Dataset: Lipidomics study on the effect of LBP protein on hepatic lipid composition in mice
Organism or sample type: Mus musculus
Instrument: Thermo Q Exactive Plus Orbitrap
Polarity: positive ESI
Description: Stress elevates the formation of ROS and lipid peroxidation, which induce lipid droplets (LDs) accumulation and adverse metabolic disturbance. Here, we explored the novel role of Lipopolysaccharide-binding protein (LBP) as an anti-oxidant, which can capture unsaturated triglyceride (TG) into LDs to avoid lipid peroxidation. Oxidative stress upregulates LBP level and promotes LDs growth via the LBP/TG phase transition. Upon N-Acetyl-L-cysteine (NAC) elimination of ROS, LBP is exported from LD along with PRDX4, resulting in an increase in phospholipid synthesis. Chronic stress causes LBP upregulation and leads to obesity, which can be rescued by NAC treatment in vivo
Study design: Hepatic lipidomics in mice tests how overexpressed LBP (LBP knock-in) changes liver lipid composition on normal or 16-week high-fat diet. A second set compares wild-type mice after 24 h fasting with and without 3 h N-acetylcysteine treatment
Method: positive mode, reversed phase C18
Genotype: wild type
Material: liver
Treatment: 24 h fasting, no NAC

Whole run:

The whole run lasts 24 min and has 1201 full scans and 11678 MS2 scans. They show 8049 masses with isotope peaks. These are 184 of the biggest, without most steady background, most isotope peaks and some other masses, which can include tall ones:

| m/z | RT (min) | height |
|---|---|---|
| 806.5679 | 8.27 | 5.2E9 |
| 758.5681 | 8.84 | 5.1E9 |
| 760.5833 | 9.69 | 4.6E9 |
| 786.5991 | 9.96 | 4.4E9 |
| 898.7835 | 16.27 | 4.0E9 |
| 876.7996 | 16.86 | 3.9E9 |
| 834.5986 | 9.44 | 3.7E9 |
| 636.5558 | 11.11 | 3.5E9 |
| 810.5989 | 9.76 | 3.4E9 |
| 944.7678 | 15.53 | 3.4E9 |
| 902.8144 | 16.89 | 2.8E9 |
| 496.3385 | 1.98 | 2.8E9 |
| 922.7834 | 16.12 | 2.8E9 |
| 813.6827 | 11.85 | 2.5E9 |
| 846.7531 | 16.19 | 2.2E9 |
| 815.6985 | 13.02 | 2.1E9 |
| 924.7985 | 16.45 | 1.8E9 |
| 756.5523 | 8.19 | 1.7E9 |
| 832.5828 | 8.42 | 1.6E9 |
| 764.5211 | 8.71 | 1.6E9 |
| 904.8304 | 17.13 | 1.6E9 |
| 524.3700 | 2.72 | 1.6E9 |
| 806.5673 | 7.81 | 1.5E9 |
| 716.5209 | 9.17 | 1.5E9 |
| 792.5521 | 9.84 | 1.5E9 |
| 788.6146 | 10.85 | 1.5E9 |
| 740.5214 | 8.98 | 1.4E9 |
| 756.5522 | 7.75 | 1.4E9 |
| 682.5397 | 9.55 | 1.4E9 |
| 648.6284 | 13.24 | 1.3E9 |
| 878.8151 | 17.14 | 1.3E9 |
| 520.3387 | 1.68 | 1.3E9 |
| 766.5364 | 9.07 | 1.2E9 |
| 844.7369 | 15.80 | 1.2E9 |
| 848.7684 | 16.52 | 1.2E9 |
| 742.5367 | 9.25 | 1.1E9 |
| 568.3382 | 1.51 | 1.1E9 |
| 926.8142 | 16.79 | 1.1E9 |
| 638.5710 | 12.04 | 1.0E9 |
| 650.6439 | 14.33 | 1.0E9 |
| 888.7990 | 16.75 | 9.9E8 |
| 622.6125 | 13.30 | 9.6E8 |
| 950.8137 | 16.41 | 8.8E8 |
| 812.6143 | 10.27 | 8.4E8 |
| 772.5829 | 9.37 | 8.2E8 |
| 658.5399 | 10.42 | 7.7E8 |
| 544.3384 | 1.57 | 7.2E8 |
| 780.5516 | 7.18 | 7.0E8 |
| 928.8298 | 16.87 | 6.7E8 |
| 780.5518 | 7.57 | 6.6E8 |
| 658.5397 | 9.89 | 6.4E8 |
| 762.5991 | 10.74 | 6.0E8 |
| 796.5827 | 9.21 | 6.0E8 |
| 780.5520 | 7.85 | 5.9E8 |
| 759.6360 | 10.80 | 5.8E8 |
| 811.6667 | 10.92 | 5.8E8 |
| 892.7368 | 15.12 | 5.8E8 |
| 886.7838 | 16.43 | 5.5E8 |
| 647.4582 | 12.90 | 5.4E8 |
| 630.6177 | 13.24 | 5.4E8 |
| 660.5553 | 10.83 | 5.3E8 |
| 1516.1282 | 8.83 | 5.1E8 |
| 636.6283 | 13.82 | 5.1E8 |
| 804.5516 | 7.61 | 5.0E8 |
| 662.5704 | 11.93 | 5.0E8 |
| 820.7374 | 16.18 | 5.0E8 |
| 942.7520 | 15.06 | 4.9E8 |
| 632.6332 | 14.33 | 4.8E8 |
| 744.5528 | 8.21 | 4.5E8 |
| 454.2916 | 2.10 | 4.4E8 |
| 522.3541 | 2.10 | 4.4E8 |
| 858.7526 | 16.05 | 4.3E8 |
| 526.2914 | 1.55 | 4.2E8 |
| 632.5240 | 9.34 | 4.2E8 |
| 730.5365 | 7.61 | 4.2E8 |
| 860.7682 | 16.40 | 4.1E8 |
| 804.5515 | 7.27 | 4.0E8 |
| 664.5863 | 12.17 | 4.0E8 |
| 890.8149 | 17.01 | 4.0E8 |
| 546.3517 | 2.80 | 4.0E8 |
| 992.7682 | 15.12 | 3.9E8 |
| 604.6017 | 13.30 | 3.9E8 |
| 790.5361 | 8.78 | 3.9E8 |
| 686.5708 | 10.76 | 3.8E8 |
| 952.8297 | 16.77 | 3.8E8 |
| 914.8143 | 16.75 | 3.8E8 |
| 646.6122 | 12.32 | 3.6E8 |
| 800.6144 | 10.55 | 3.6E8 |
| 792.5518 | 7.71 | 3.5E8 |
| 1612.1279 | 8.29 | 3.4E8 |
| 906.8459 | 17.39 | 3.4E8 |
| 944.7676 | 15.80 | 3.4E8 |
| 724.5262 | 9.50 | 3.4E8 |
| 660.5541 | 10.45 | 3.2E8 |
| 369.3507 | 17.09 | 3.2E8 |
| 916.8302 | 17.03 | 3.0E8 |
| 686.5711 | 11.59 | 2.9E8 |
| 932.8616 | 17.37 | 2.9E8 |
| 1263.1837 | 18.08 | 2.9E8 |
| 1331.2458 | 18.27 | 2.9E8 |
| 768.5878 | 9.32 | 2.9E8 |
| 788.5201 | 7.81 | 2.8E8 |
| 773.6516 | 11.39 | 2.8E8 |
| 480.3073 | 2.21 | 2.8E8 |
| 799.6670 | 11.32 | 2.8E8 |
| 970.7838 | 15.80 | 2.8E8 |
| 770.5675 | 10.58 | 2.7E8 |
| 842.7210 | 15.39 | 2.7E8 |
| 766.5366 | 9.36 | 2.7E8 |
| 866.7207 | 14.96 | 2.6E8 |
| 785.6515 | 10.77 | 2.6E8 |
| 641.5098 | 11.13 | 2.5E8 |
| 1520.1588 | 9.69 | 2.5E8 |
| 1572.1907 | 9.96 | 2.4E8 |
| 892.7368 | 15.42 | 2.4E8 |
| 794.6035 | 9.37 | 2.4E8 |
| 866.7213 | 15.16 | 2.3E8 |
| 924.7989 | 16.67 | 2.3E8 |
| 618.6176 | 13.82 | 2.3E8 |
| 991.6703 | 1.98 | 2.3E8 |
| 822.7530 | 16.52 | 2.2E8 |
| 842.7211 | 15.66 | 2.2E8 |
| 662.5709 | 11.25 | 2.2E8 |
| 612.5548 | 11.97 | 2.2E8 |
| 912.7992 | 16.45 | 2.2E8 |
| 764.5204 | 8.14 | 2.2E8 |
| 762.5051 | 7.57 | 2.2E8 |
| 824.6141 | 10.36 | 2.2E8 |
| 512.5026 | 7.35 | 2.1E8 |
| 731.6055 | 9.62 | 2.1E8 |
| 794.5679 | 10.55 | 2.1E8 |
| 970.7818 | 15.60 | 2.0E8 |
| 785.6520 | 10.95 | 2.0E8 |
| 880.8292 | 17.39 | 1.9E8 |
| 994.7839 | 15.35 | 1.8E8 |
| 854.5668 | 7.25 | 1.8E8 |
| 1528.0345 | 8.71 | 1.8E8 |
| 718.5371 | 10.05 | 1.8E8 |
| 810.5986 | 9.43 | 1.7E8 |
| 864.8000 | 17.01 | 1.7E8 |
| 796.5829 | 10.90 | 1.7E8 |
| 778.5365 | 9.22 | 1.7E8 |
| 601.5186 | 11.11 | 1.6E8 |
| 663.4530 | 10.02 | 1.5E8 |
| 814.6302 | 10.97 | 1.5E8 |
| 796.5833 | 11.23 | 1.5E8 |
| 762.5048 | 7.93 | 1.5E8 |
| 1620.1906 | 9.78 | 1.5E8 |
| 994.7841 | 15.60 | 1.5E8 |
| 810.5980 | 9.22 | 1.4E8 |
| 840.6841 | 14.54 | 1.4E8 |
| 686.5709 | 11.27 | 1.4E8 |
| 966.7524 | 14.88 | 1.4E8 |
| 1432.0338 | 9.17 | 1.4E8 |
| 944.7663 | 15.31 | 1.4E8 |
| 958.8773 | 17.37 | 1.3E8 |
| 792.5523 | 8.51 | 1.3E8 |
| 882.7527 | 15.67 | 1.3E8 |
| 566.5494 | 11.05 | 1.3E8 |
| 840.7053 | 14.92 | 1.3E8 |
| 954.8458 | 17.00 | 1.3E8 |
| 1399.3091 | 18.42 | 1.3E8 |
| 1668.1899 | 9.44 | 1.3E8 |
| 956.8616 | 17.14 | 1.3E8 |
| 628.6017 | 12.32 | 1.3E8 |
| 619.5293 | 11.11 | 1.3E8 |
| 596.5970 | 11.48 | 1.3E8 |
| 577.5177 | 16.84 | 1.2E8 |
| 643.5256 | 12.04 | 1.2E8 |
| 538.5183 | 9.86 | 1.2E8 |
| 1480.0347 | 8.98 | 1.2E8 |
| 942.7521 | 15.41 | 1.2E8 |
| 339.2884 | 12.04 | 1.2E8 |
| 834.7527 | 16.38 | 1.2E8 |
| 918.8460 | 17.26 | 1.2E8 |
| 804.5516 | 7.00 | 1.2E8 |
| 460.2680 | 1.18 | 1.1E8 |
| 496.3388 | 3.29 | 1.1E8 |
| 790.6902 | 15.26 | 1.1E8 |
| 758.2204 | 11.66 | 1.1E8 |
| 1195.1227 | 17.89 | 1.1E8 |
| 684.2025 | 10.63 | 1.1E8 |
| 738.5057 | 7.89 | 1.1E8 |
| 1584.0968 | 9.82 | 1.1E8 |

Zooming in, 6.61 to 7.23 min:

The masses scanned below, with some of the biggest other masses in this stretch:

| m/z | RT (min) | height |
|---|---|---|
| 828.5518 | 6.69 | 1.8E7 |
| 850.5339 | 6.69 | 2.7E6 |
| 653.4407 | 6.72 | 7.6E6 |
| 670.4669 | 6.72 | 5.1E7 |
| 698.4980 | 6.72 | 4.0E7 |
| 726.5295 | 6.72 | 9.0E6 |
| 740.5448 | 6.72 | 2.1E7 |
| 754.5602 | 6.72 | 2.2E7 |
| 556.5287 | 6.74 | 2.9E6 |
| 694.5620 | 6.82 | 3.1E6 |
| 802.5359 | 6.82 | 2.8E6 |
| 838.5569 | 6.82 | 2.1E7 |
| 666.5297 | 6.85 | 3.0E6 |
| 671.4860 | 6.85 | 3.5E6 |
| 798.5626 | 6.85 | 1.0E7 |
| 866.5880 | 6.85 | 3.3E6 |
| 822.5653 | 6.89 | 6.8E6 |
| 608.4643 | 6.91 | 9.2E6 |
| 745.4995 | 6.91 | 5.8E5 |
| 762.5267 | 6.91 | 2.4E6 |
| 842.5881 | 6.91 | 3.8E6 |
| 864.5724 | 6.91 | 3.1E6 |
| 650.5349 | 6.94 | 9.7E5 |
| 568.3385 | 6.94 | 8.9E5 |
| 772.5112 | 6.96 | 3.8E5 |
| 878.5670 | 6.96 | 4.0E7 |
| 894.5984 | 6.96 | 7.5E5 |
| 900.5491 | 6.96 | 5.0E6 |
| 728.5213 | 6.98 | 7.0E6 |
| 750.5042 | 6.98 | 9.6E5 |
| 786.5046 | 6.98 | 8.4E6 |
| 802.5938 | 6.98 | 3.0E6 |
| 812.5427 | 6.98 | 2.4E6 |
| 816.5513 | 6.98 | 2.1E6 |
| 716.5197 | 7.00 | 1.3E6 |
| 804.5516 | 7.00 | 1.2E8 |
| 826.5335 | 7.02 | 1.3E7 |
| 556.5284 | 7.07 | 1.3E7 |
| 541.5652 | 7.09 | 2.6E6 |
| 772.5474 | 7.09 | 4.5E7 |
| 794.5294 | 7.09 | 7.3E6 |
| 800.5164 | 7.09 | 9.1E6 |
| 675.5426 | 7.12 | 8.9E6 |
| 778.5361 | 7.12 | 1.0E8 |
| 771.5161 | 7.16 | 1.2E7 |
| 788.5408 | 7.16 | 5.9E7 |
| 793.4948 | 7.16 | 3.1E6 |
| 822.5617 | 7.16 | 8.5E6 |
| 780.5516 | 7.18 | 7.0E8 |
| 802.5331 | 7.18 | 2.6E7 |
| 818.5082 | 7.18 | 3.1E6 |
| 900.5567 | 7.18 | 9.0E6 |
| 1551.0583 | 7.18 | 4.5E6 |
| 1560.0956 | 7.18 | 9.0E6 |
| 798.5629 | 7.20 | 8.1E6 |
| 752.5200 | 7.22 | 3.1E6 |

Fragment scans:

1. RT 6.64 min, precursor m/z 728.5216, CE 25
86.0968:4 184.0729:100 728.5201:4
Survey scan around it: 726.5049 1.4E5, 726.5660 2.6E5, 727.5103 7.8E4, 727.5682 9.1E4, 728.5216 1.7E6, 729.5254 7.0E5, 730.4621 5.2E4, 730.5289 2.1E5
[M+H]+ of PC 32:3, C40H74NO8P.
Fragment ions: 728.5201 precursor | 184.0729 C5H15NO4P+ | 86.0968 C5H12N+

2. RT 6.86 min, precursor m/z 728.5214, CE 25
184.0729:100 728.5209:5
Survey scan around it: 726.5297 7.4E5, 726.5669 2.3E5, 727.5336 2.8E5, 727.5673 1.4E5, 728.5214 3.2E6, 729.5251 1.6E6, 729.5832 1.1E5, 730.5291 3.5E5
[M+H]+ of PC 32:3, C40H74NO8P.
Fragment ions: 728.5209 precursor | 184.0729 C5H15NO4P+

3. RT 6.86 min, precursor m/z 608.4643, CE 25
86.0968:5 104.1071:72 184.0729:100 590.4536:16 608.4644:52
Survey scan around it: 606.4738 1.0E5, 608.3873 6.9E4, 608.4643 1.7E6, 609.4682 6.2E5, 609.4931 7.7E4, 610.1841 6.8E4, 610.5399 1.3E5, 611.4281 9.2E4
[M+H]+ of LPC 24:0, C32H66NO7P (rule-based lipid annotation).
Fragment ions: 608.4644 precursor | 590.4536 C32H65NO6P+ | 184.0729 C5H15NO4P+ | 104.1071 C5H14NO+ | 86.0968 C5H12N+

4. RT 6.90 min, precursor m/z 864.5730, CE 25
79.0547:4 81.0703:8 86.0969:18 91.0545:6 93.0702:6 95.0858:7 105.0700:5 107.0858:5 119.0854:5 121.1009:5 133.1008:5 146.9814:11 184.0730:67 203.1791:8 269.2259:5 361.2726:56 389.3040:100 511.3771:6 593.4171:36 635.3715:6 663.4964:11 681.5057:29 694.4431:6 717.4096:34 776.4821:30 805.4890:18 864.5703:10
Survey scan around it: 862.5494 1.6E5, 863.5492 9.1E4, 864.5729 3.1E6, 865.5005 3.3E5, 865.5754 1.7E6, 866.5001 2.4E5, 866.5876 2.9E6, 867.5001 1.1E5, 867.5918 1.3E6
Ion C48H83NO10P+, likely [M+H]+ of C48H82NO10P; structure open. Class: Glycerophospholipids.
Fragment ions: 864.5703 precursor | 694.4431 C38H65NO8P+ | 681.5057 C36H74O9P+ | 635.3715 C35H56O8P+ | 593.4171 C31H62O8P+ | 389.3040 C25H41O3+ | 269.2259 C20H29+ | 203.1791 C15H23+ | 184.0730 C5H15NO4P+ | 133.1008 C10H13+ | 121.1009 C9H13+ | 119.0854 C9H11+ | 107.0858 C8H11+ | 105.0700 C8H9+ | 95.0858 C7H11+ | 93.0702 C7H9+ | 91.0545 C7H7+ | 86.0969 C5H12N+ | 81.0703 C6H9+ | 79.0547 C6H7+

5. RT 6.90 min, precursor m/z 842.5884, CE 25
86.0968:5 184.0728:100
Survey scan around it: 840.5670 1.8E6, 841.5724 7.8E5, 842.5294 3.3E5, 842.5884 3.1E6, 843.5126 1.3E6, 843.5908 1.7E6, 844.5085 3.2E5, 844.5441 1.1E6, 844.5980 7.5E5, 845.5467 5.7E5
Tentatively the lipid PC 38:4;O2 (C46H84NO10P, [M+H]+).
Fragment ions: 184.0728 C5H15NO4P+ | 86.0968 C5H12N+

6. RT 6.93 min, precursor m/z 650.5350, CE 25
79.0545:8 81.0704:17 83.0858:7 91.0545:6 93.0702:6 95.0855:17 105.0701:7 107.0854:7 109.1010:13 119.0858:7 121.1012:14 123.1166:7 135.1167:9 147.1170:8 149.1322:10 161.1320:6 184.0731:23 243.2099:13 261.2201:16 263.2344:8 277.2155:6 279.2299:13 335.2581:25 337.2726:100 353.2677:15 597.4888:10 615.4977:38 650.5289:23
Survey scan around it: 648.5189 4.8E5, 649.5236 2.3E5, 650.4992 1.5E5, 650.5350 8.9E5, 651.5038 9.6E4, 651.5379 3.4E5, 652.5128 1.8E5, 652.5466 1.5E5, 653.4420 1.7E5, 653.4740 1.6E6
Ion formula C39H72NO6+; adduct and structure open. Class: Glycerolipids.
Fragment ions: 650.5289 precursor | 615.4977 C39H67O5+ | 597.4888 C39H65O4+ | 353.2677 C21H37O4+ | 335.2581 C21H35O3+ | 277.2155 C18H29O2+ | 161.1320 C12H17+ | 149.1322 C11H17+ | 147.1170 C11H15+ | 135.1167 C10H15+ | 123.1166 C9H15+ | 121.1012 C9H13+ | 119.0858 C9H11+ | 109.1010 C8H13+ | 107.0854 C8H11+ | 105.0701 C8H9+ | 95.0855 C7H11+ | 93.0702 C7H9+ | 91.0545 C7H7+ | 83.0858 C6H11+ | 81.0704 C6H9+ | 79.0545 C6H7+

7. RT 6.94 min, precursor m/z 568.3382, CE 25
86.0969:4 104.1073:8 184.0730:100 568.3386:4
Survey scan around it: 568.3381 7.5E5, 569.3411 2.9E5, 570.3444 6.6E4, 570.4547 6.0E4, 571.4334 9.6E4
[M+H]+ of LPC 22:6, C30H50NO7P (rule-based lipid annotation).
Fragment ions: 568.3386 precursor | 184.0730 C5H15NO4P+ | 104.1073 C5H14NO+ | 86.0969 C5H12N+

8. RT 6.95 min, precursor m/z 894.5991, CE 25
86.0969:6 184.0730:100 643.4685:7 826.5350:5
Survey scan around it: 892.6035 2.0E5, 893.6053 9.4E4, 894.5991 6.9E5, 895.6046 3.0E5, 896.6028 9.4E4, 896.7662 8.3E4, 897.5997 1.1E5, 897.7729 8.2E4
Precursor ion composition C53H85NO8P+; no structure assigned.
Fragment ions: 643.4685 C36H68O7P+ | 184.0730 C5H15NO4P+ | 86.0969 C5H12N+

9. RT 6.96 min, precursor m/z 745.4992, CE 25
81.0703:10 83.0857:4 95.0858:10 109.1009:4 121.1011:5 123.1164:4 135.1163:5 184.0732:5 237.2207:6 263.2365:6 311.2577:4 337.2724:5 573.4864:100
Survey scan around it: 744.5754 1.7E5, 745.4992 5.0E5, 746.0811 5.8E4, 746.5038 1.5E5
Ion formula probably C40H74O10P+.
Fragment ions: 573.4864 C37H65O4+ | 311.2577 C19H35O3+ | 263.2365 C18H31O+ | 237.2207 C16H29O+ | 135.1163 C10H15+ | 123.1164 C9H15+ | 121.1011 C9H13+ | 109.1009 C8H13+ | 95.0858 C7H11+ | 83.0857 C6H11+ | 81.0703 C6H9+

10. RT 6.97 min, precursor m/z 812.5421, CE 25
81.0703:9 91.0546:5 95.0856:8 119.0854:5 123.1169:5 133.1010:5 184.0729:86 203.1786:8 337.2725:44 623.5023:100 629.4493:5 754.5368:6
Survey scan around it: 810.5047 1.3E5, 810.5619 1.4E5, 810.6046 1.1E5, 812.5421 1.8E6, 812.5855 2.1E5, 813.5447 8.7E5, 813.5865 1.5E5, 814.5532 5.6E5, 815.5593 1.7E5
Ion formula C44H79NO10P+; adduct and structure open. Class: Glycerophospholipids.
Fragment ions: 754.5368 C42H77NO8P+ | 184.0729 C5H15NO4P+ | 133.1010 C10H13+ | 123.1169 C9H15+ | 119.0854 C9H11+ | 95.0856 C7H11+ | 91.0546 C7H7+ | 81.0703 C6H9+

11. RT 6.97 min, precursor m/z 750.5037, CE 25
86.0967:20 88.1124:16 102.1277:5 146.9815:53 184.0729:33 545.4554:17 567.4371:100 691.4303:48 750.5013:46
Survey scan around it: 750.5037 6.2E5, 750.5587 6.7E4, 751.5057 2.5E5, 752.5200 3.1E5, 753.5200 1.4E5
This mass peaks at the same time as that of scan 1, and together they fit one molecule, C40H74NO8P, as [M+H]+ there and [M+Na]+ here. That would make the ion C40H74NNaO8P+.
Fragment ions: 750.5013 precursor | 691.4303 C37H65NaO8P+ | 146.9815 C2H5NaO4P+ | 102.1277 C6H16N+ | 88.1124 C5H14N+ | 86.0967 C5H12N+

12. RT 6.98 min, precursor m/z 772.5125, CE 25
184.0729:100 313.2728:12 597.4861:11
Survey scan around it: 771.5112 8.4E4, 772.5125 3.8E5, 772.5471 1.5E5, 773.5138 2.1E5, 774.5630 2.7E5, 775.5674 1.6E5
Tentatively the lipid PE 36:4;O2 (C41H74NO10P, [M+H]+).
Fragment ions: 313.2728 C19H37O3+ | 184.0729 C5H15NO4P+

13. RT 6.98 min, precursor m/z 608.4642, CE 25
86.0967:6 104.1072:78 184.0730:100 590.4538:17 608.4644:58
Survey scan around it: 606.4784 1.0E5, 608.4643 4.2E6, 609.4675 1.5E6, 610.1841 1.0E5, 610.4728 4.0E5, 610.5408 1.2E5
lysophosphatidylcholine; LPC 24:0; C32H66NO7P; [M+H]+.
Fragment ions: 608.4644 precursor | 590.4538 C32H65NO6P+ | 184.0730 C5H15NO4P+ | 104.1072 C5H14NO+ | 86.0967 C5H12N+

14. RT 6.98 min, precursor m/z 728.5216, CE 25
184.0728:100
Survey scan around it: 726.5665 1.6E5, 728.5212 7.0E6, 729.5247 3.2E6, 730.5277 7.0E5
[M+H]+ of PC 32:3, C40H74NO8P.
Fragment ions: 184.0728 C5H15NO4P+

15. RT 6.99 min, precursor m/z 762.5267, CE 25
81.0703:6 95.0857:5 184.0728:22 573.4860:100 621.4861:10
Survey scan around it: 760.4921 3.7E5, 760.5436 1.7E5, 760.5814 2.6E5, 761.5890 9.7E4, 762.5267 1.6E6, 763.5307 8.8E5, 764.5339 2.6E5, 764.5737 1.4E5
Ion formula C40H77NO10P+; adduct and structure open.

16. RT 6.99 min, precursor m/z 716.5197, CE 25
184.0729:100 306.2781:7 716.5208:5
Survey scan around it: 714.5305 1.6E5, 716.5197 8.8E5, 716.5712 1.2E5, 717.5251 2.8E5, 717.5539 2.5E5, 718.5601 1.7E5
Ion formula C39H75NO8P+; adduct and structure open. Class: Glycerophospholipids.
Fragment ions: 716.5208 precursor | 184.0729 C5H15NO4P+

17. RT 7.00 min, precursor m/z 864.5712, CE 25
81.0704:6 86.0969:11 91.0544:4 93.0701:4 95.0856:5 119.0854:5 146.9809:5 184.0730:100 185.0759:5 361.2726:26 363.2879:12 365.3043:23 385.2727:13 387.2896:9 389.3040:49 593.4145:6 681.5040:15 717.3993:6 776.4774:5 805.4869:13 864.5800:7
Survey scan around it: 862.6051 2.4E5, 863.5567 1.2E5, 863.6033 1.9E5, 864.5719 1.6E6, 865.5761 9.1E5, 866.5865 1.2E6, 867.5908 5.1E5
Elutes with scan 5, and the two masses fit one molecule, C46H84NO10P, as [M+H]+ there and [M+Na]+ here. From this scan alone: Ion C48H83NO10P+, likely [M+H]+ of C48H82NO10P; structure open. Class: Glycerophospholipids.
Fragment ions: 864.5800 precursor | 389.3040 C25H41O3+ | 387.2896 C25H39O3+ | 365.3043 C23H41O3+ | 184.0730 C5H15NO4P+ | 119.0854 C9H11+ | 95.0856 C7H11+ | 93.0701 C7H9+ | 91.0544 C7H7+ | 86.0969 C5H12N+ | 81.0704 C6H9+

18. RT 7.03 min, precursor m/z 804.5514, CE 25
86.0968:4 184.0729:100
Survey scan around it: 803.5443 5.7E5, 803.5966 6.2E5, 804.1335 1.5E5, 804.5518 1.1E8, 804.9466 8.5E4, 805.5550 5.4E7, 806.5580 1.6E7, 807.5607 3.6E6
Ion C46H79NO8P+, likely [M+H]+ of C46H78NO8P; structure open. Class: Glycerophospholipids.
Fragment ions: 184.0729 C5H15NO4P+ | 86.0968 C5H12N+

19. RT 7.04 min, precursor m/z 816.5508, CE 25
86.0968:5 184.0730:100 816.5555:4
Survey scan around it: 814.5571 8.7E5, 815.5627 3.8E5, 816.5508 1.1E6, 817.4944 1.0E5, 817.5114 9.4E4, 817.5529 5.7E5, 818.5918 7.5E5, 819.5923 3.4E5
Ion formula probably C47H79NO8P+.
Fragment ions: 816.5555 precursor | 184.0730 C5H15NO4P+ | 86.0968 C5H12N+

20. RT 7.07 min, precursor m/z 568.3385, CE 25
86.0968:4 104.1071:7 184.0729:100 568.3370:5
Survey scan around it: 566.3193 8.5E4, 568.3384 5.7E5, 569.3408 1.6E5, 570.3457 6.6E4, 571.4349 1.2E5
LPC 22:6, C30H50NO7P, [M+H]+; lysophosphatidylcholine by its class-specific fragments.
Fragment ions: 568.3370 precursor | 184.0729 C5H15NO4P+ | 104.1071 C5H14NO+ | 86.0968 C5H12N+

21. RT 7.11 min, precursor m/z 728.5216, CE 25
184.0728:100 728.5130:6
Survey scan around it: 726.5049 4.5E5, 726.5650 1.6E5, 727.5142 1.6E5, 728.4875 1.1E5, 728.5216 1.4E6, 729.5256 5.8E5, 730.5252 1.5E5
[M+H]+ of PC 32:3, C40H74NO8P.
Fragment ions: 184.0728 C5H15NO4P+

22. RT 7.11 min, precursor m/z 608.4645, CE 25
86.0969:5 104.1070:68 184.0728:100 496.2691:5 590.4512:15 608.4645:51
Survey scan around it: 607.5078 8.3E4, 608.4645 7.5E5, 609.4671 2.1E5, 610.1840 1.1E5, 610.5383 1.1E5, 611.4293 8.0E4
lysophosphatidylcholine; LPC 24:0; C32H66NO7P; [M+H]+. The spectrum gives chain length, not branching or attachment site.
Fragment ions: 608.4645 precursor | 184.0728 C5H15NO4P+ | 104.1070 C5H14NO+ | 86.0969 C5H12N+

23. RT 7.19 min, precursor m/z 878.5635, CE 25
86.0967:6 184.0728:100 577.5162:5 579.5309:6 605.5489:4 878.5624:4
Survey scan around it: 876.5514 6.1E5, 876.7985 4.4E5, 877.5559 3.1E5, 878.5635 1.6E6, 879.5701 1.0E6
Level 3: PC 44:12 | C52H80NO8P | [M+H]+.
Fragment ions: 878.5624 precursor | 605.5489 C39H73O4+ | 184.0728 C5H15NO4P+ | 86.0967 C5H12N+

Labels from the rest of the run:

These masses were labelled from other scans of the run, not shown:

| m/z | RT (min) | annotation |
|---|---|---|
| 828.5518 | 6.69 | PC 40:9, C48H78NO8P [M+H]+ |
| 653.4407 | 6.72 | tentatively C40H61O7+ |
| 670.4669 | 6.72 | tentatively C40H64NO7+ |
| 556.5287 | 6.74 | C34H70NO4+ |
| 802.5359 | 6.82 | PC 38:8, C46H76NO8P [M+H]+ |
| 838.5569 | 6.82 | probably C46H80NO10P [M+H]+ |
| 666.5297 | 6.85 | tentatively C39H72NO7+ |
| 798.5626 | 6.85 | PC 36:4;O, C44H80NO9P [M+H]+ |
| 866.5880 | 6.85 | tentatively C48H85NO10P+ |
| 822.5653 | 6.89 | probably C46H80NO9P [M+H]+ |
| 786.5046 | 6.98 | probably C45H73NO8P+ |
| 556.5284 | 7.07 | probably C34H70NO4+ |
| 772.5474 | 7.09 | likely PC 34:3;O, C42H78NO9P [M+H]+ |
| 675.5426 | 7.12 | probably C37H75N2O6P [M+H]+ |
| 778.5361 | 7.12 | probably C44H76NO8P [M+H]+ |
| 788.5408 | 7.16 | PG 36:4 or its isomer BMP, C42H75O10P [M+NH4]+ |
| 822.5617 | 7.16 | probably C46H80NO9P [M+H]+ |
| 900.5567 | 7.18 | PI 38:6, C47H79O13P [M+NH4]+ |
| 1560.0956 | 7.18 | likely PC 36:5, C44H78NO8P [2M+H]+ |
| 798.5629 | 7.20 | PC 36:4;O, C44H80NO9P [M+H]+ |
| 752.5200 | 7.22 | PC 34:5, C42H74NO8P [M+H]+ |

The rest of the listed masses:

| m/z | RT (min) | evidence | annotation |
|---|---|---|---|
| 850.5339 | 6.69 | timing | probably [M+Na]+ of the molecule that gives 828.5518 (PC 40:9) |
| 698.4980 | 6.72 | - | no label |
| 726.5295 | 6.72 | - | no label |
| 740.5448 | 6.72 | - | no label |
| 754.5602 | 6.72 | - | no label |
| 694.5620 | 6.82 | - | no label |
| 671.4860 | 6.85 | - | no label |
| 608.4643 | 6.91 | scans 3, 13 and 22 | LPC 24:0, C32H66NO7P [M+H]+ |
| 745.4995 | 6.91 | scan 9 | tentatively C40H74O10P+ |
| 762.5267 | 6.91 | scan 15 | probably C40H77NO10P+ |
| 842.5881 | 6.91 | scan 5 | tentatively PC 38:4;O2, C46H84NO10P [M+H]+ |
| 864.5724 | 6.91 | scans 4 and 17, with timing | probably C48H82NO10P [M+H]+, though it may just be [M+Na]+ of the molecule that gives 842.5881 (tentatively PC 38:4;O2) |
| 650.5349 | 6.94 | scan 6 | C39H72NO6+ |
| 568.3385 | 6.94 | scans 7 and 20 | LPC 22:6, C30H50NO7P [M+H]+ |
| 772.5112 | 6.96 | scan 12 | tentatively PE 36:4;O2, C41H74NO10P [M+H]+ |
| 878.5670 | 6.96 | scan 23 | PC 44:12, C52H80NO8P [M+H]+ |
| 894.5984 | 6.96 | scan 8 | C53H85NO8P+ |
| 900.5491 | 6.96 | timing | probably [M+Na]+ of the molecule that gives 878.5670 (PC 44:12) |
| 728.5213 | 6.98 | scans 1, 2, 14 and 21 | PC 32:3, C40H74NO8P [M+H]+ |
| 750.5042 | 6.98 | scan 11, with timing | probably [M+Na]+ of the molecule that gives 728.5213 (PC 32:3) |
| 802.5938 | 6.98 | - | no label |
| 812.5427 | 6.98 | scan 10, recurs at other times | C44H79NO10P+ (perhaps background, or a peak's tail) |
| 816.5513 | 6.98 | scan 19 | tentatively C47H79NO8P+ |
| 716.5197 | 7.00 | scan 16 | C39H75NO8P+ |
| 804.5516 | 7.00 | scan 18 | probably C46H78NO8P [M+H]+ |
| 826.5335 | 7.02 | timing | probably [M+Na]+ of the molecule that gives 804.5516 (C46H78NO8P) |
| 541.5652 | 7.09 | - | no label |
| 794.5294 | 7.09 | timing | probably [M+Na]+ of the molecule that gives 772.5474 (likely PC 34:3;O) |
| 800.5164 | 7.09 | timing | probably [M+Na]+ of the molecule that gives 778.5361 (C44H76NO8P) |
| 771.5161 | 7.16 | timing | probably [M+H]+ of the molecule that gives 788.5408 (PG 36:4 or its isomer BMP) |
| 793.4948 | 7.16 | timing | probably [M+Na]+ of the molecule that gives 788.5408 (PG 36:4 or its isomer BMP) |
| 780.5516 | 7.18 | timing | probably [M+H]+ of the molecule that gives 1560.0956 (likely PC 36:5) |
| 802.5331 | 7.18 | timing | probably [M+Na]+ of the molecule that gives 1560.0956 (likely PC 36:5) |
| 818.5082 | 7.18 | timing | probably [M+K]+ of the molecule that gives 1560.0956 (likely PC 36:5) |
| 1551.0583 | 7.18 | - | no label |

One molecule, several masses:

- At 6.69 min, 2 masses probably come from one molecule, PC 40:9 (C48H78NO8P): 828.5518 [M+H]+ and 850.5339 [M+Na]+.
- At 6.96 min, 2 masses probably come from one molecule, PC 44:12 (C52H80NO8P): 878.5670 [M+H]+ and 900.5491 [M+Na]+.
- At 6.98 min, 2 masses probably come from one molecule, PC 32:3 (C40H74NO8P): 728.5213 [M+H]+ and 750.5042 [M+Na]+.
- At 7.00 min, 2 masses probably come from one molecule, C46H78NO8P: 804.5516 [M+H]+ and 826.5335 [M+Na]+.
- At 7.09 min, 2 masses probably come from one molecule, likely PC 34:3;O (C42H78NO9P): 772.5474 [M+H]+ and 794.5294 [M+Na]+.
- At 7.12 min, 2 masses probably come from one molecule, C44H76NO8P: 778.5361 [M+H]+ and 800.5164 [M+Na]+.
- At 7.16 min, 3 masses probably come from one molecule, PG 36:4 or its isomer BMP (C42H75O10P): 788.5408 [M+NH4]+, 771.5161 [M+H]+ and 793.4948 [M+Na]+.
- At 7.18 min, 4 masses probably come from one molecule, likely PC 36:5 (C44H78NO8P): 1560.0956 [2M+H]+, 780.5516 [M+H]+, 802.5331 [M+Na]+ and 818.5082 [M+K]+.